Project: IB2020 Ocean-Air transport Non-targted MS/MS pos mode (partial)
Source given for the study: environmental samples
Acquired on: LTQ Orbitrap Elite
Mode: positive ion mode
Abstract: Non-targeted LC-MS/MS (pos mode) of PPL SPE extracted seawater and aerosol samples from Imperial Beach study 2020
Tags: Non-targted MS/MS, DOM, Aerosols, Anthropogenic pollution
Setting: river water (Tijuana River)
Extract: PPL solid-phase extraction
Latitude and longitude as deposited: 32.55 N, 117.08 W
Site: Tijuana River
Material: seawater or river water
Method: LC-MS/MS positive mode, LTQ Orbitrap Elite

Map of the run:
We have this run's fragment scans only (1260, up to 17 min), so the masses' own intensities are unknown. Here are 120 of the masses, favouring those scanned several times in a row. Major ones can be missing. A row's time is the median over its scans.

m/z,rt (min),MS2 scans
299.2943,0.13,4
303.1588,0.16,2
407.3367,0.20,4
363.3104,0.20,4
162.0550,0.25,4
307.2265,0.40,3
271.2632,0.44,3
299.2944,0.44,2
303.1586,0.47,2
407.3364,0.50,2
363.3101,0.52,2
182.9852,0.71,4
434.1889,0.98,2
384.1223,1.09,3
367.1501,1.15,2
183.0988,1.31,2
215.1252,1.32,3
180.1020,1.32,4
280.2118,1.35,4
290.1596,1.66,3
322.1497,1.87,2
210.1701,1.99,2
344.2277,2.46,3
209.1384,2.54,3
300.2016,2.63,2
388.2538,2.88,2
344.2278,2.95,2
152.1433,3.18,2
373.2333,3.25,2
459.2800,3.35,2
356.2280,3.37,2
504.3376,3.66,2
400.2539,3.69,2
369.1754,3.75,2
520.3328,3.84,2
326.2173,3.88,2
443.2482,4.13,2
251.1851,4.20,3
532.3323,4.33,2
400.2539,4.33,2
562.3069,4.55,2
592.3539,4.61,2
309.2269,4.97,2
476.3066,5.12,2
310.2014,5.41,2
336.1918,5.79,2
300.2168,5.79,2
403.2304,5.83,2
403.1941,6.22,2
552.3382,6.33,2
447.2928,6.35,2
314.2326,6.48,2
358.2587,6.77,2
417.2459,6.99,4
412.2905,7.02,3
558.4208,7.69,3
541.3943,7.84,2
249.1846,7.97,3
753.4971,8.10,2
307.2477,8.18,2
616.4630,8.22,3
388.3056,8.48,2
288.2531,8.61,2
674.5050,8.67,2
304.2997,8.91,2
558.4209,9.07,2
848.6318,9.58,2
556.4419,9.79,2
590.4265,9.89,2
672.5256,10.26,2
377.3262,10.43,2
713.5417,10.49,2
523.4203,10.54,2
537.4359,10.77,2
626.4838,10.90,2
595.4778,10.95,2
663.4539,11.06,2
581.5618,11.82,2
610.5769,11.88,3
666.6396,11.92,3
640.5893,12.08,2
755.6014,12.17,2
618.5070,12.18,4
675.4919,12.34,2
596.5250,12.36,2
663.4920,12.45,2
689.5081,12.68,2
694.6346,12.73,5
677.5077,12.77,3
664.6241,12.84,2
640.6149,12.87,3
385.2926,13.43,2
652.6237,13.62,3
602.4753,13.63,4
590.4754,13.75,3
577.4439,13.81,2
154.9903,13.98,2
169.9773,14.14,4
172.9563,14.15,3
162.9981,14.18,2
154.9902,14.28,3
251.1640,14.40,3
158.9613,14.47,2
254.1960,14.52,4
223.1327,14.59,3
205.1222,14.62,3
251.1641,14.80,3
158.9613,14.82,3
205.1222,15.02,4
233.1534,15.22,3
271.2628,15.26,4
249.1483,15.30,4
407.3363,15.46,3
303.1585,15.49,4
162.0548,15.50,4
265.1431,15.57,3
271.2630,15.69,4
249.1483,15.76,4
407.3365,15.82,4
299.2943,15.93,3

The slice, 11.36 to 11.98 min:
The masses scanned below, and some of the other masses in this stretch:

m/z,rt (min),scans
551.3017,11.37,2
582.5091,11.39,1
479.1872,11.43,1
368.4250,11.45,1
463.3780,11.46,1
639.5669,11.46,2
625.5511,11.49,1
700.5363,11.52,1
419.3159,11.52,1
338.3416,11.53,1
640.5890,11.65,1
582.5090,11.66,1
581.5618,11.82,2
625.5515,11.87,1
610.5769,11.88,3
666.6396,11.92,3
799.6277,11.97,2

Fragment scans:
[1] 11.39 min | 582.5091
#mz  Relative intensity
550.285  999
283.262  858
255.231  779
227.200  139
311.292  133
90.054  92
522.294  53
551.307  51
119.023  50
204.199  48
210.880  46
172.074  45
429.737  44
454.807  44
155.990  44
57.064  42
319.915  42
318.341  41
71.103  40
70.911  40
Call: Tentative composition C35H68NO5+.
Annotated peaks: m/z 311.292 C20H39O2+ | m/z 283.262 C18H35O2+ | m/z 255.231 C16H31O2+ | m/z 227.200 C14H27O2+ | m/z 90.054 C3H8NO2+

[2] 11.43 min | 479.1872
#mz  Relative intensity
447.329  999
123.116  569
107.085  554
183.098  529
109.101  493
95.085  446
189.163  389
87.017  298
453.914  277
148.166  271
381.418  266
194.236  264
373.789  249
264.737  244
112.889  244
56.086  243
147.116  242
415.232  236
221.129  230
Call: By mass alone: 147.116 C11H15+, 123.116 C9H15+, 109.101 C8H13+, 107.085 C8H11+, 95.085 C7H11+.

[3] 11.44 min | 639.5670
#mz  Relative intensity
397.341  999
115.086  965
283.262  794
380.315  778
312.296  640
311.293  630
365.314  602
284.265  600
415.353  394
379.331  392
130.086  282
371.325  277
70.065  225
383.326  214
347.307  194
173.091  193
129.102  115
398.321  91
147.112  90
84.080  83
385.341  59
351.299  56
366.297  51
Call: Tentatively CCCCCCCCCCCCCCCC(=O)OC(CCCCCCCCCCCCCC)CC(=O)NC(CCCN)C(=O)O or a related isomer (C38H74N2O5, [M+H]+). Likely class: Carboxylic acids and derivatives.
Annotated peaks: m/z 397.341 C23H45N2O3+ | m/z 385.341 C22H45N2O3+ | m/z 383.326 C22H43N2O3+ | m/z 380.315 C23H42NO3+ | m/z 379.331 C23H43N2O2+ | m/z 371.325 C21H43N2O3+ | m/z 366.297 C22H40NO3+ | m/z 365.314 C22H41N2O2+ | m/z 351.299 C21H39N2O2+ | m/z 311.293 C20H39O2+ | m/z 283.262 C18H35O2+ | m/z 173.091 C7H13N2O3+ | m/z 147.112 C6H15N2O2+ | m/z 130.086 C6H12NO2+ | m/z 129.102 C6H13N2O+ | m/z 115.086 C5H11N2O+ | m/z 84.080 C5H10N+ | m/z 70.065 C4H8N+

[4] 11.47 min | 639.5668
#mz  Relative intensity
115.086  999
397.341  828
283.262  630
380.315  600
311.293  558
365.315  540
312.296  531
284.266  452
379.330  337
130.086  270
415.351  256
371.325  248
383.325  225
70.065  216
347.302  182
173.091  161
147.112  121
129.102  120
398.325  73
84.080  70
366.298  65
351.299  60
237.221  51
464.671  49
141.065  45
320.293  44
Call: Tentatively 5-amino-2-(7-icosanoyloxytridecanoylamino)pentanoic acid, CCCCCCCCCCCCCCCCCCCC(=O)OC(CCCCCC)CCCCCC(=O)NC(CCCN)C(=O)O or a related isomer (C38H74N2O5, [M+H]+). Likely class: Carboxylic acids and derivatives.
Annotated peaks: m/z 415.351 C23H47N2O4+ | m/z 398.325 C23H44NO4+ | m/z 397.341 C23H45N2O3+ | m/z 383.325 C22H43N2O3+ | m/z 380.315 C23H42NO3+ | m/z 379.330 C23H43N2O2+ | m/z 371.325 C21H43N2O3+ | m/z 366.298 C22H40NO3+ | m/z 365.315 C22H41N2O2+ | m/z 351.299 C21H39N2O2+ | m/z 320.293 C21H38NO+ | m/z 311.293 C20H39O2+ | m/z 283.262 C18H35O2+ | m/z 237.221 C16H29O+ | m/z 173.091 C7H13N2O3+ | m/z 147.112 C6H15N2O2+ | m/z 141.065 C6H9N2O2+ | m/z 130.086 C6H12NO2+ | m/z 129.102 C6H13N2O+ | m/z 115.086 C5H11N2O+ | m/z 84.080 C5H10N+ | m/z 70.065 C4H8N+

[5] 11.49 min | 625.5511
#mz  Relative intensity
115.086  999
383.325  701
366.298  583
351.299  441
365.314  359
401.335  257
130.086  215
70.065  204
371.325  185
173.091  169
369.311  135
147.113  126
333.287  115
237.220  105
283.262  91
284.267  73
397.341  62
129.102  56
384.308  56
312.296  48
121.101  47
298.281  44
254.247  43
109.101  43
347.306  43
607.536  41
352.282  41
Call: Likely formula C37H72N2O5 ([M+H]+, ion C37H73N2O5+). Likely class: Carboxylic acids and derivatives.
Annotated peaks: m/z 607.536 C37H71N2O4+ | m/z 401.335 C22H45N2O4+ | m/z 397.341 C23H45N2O3+ | m/z 384.308 C22H42NO4+ | m/z 383.325 C22H43N2O3+ | m/z 371.325 C21H43N2O3+ | m/z 366.298 C22H40NO3+ | m/z 365.314 C22H41N2O2+ | m/z 352.282 C21H38NO3+ | m/z 351.299 C21H39N2O2+ | m/z 283.262 C18H35O2+ | m/z 254.247 C16H32NO+ | m/z 237.220 C16H29O+ | m/z 173.091 C7H13N2O3+ | m/z 147.113 C6H15N2O2+ | m/z 130.086 C6H12NO2+ | m/z 129.102 C6H13N2O+ | m/z 121.101 C9H13+ | m/z 115.086 C5H11N2O+ | m/z 109.101 C8H13+ | m/z 70.065 C4H8N+
Ranked candidates for C37H72N2O5 [M+H]+: Ornithine-containing lipid, CC(C)CCCCCCCCCCCC(=O)OC(CCCCCCCCCCCC(C)C)CC(=O)NC(CCCN)C(=O)O (7%) | CCCCCCCCCCCCCCCC(=O)OC(CCCCCCCC)CCCCCCC(=O)NC(CCCN)C(=O)O (4%) | something else (89%)

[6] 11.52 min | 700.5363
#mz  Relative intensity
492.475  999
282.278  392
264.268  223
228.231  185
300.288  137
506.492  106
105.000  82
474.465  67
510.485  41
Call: Tentative composition C39H74NO9+.
Annotated peaks: m/z 510.485 C32H64NO3+ | m/z 492.475 C32H62NO2+ | m/z 474.465 C32H60NO+ | m/z 300.288 C18H38NO2+ | m/z 282.278 C18H36NO+ | m/z 264.268 C18H34N+ | m/z 228.231 C14H30NO+

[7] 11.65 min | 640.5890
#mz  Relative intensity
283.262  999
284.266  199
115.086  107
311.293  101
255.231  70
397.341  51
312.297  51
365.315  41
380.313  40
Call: By mass alone: 115.086 C5H11N2O+. Ranked ion formulas (unconfirmed): C39H78NO5+, score 0.41.

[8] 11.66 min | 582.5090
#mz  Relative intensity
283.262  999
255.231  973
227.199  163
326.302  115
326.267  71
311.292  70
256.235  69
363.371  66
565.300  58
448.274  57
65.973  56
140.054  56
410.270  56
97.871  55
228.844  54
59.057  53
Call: Tentative composition C35H68NO5+.
Annotated peaks: m/z 326.267 C19H36NO3+ | m/z 311.292 C20H39O2+ | m/z 283.262 C18H35O2+ | m/z 255.231 C16H31O2+ | m/z 227.199 C14H27O2+

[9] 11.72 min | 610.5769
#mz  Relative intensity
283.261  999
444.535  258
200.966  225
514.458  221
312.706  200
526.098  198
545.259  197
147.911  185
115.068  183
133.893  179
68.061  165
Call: Tentative composition C38H76NO4+.

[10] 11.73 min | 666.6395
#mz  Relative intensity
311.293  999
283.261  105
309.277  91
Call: Tentative composition C42H84NO4+.
Annotated peaks: m/z 311.293 C20H39O2+ | m/z 309.277 C20H37O2+ | m/z 283.261 C18H35O2+

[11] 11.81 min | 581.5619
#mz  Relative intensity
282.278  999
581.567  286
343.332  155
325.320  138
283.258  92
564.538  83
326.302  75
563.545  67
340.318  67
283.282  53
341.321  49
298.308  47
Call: Tentatively CCCCCCCCCCCCCCCC(=O)NCCN(CCO)C(=O)CCCCCCCCCCCCCCC or a related isomer (C36H72N2O3, [M+H]+). Likely class: Fatty Acyls.
Annotated peaks: m/z 340.318 C21H42NO2+ | m/z 325.320 C20H41N2O+ | m/z 282.278 C18H36NO+

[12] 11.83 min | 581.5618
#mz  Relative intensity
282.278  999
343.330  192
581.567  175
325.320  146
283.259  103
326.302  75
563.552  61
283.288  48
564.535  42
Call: Tentatively CCCCCCCCCCCCCCCC(=O)NCCN(CCO)C(=O)CCCCCCCCCCCCCCC or a related isomer (C36H72N2O3, [M+H]+). Likely class: Fatty Acyls.
Annotated peaks: m/z 343.330 C20H43N2O2+ | m/z 325.320 C20H41N2O+ | m/z 282.278 C18H36NO+

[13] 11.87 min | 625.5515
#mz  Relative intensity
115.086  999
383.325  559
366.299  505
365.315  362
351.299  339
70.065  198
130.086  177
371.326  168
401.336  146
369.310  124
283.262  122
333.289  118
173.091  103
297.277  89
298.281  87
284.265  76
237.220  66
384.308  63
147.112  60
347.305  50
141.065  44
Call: Likely formula C37H72N2O5 ([M+H]+, ion C37H73N2O5+). Likely class: Carboxylic acids and derivatives.
Annotated peaks: m/z 401.336 C22H45N2O4+ | m/z 384.308 C22H42NO4+ | m/z 383.325 C22H43N2O3+ | m/z 371.326 C21H43N2O3+ | m/z 369.310 C21H41N2O3+ | m/z 366.299 C22H40NO3+ | m/z 365.315 C22H41N2O2+ | m/z 351.299 C21H39N2O2+ | m/z 333.289 C21H37N2O+ | m/z 297.277 C19H37O2+ | m/z 283.262 C18H35O2+ | m/z 237.220 C16H29O+ | m/z 173.091 C7H13N2O3+ | m/z 147.112 C6H15N2O2+ | m/z 141.065 C6H9N2O2+ | m/z 130.086 C6H12NO2+ | m/z 115.086 C5H11N2O+ | m/z 70.065 C4H8N+
Ranked candidates for C37H72N2O5 [M+H]+: Ornithine-containing lipid, CC(C)CCCCCCCCCCCC(=O)OC(CCCCCCCCCCCC(C)C)CC(=O)NC(CCCN)C(=O)O (7%) | CCCCCCCCCCCCCCCC(=O)OC(CCCCCCCC)CCCCCCC(=O)NC(CCCN)C(=O)O (4%) | something else (89%)

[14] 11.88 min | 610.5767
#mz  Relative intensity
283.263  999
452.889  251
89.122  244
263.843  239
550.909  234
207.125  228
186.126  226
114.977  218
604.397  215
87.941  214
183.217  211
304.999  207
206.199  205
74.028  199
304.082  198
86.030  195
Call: Tentative composition C38H76NO4+.

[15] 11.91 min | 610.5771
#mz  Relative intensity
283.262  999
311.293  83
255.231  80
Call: Tentative composition C38H76NO4+. This scan alone may not settle the call.
Annotated peaks: m/z 311.293 C20H39O2+ | m/z 283.262 C18H35O2+ | m/z 255.231 C16H31O2+
Ranked candidates for C38H76NO4 [M]+: bis(2-hexadecanoyloxyethyl)-dimethylazanium, CCCCCCCCCCCCCCCC(=O)OCC[N+](C)(C)CCOC(=O)CCCCCCCCCCCCCCC (26%) | something else (74%)

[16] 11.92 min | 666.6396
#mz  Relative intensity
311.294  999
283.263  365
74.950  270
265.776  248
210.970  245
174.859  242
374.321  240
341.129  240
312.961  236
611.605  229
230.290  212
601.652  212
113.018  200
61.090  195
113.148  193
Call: Tentative composition C42H84NO4+.

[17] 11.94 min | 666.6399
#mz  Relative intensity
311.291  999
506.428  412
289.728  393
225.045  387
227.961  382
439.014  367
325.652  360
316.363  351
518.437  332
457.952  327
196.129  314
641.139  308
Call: Tentative composition C42H84NO4+. Much of the strong signal is not assigned to this ion.

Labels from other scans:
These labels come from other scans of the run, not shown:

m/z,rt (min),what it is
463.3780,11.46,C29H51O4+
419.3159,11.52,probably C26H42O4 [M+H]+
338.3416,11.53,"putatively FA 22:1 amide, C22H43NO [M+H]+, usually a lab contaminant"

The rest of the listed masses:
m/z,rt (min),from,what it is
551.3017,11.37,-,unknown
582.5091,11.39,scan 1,tentatively C35H68NO5+
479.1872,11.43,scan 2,unknown
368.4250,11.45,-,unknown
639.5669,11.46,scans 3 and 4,"tentatively CCCCCCCCCCCCCCCC(=O)OC(CCCCCCCCCCCCCC)CC(=O)NC(CCCN)C(=O)O or an isomer, C38H74N2O5 [M+H]+"
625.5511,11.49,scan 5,probably C37H72N2O5 [M+H]+
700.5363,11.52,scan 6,tentatively C39H74NO9+
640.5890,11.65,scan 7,unknown
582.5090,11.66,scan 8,tentatively C35H68NO5+
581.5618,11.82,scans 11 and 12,"tentatively CCCCCCCCCCCCCCCC(=O)NCCN(CCO)C(=O)CCCCCCCCCCCCCCC or an isomer, C36H72N2O3 [M+H]+, usually a lab contaminant"
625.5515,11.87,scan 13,probably C37H72N2O5 [M+H]+
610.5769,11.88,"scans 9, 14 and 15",tentatively C38H76NO4+
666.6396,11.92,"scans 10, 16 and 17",tentatively C42H84NO4+
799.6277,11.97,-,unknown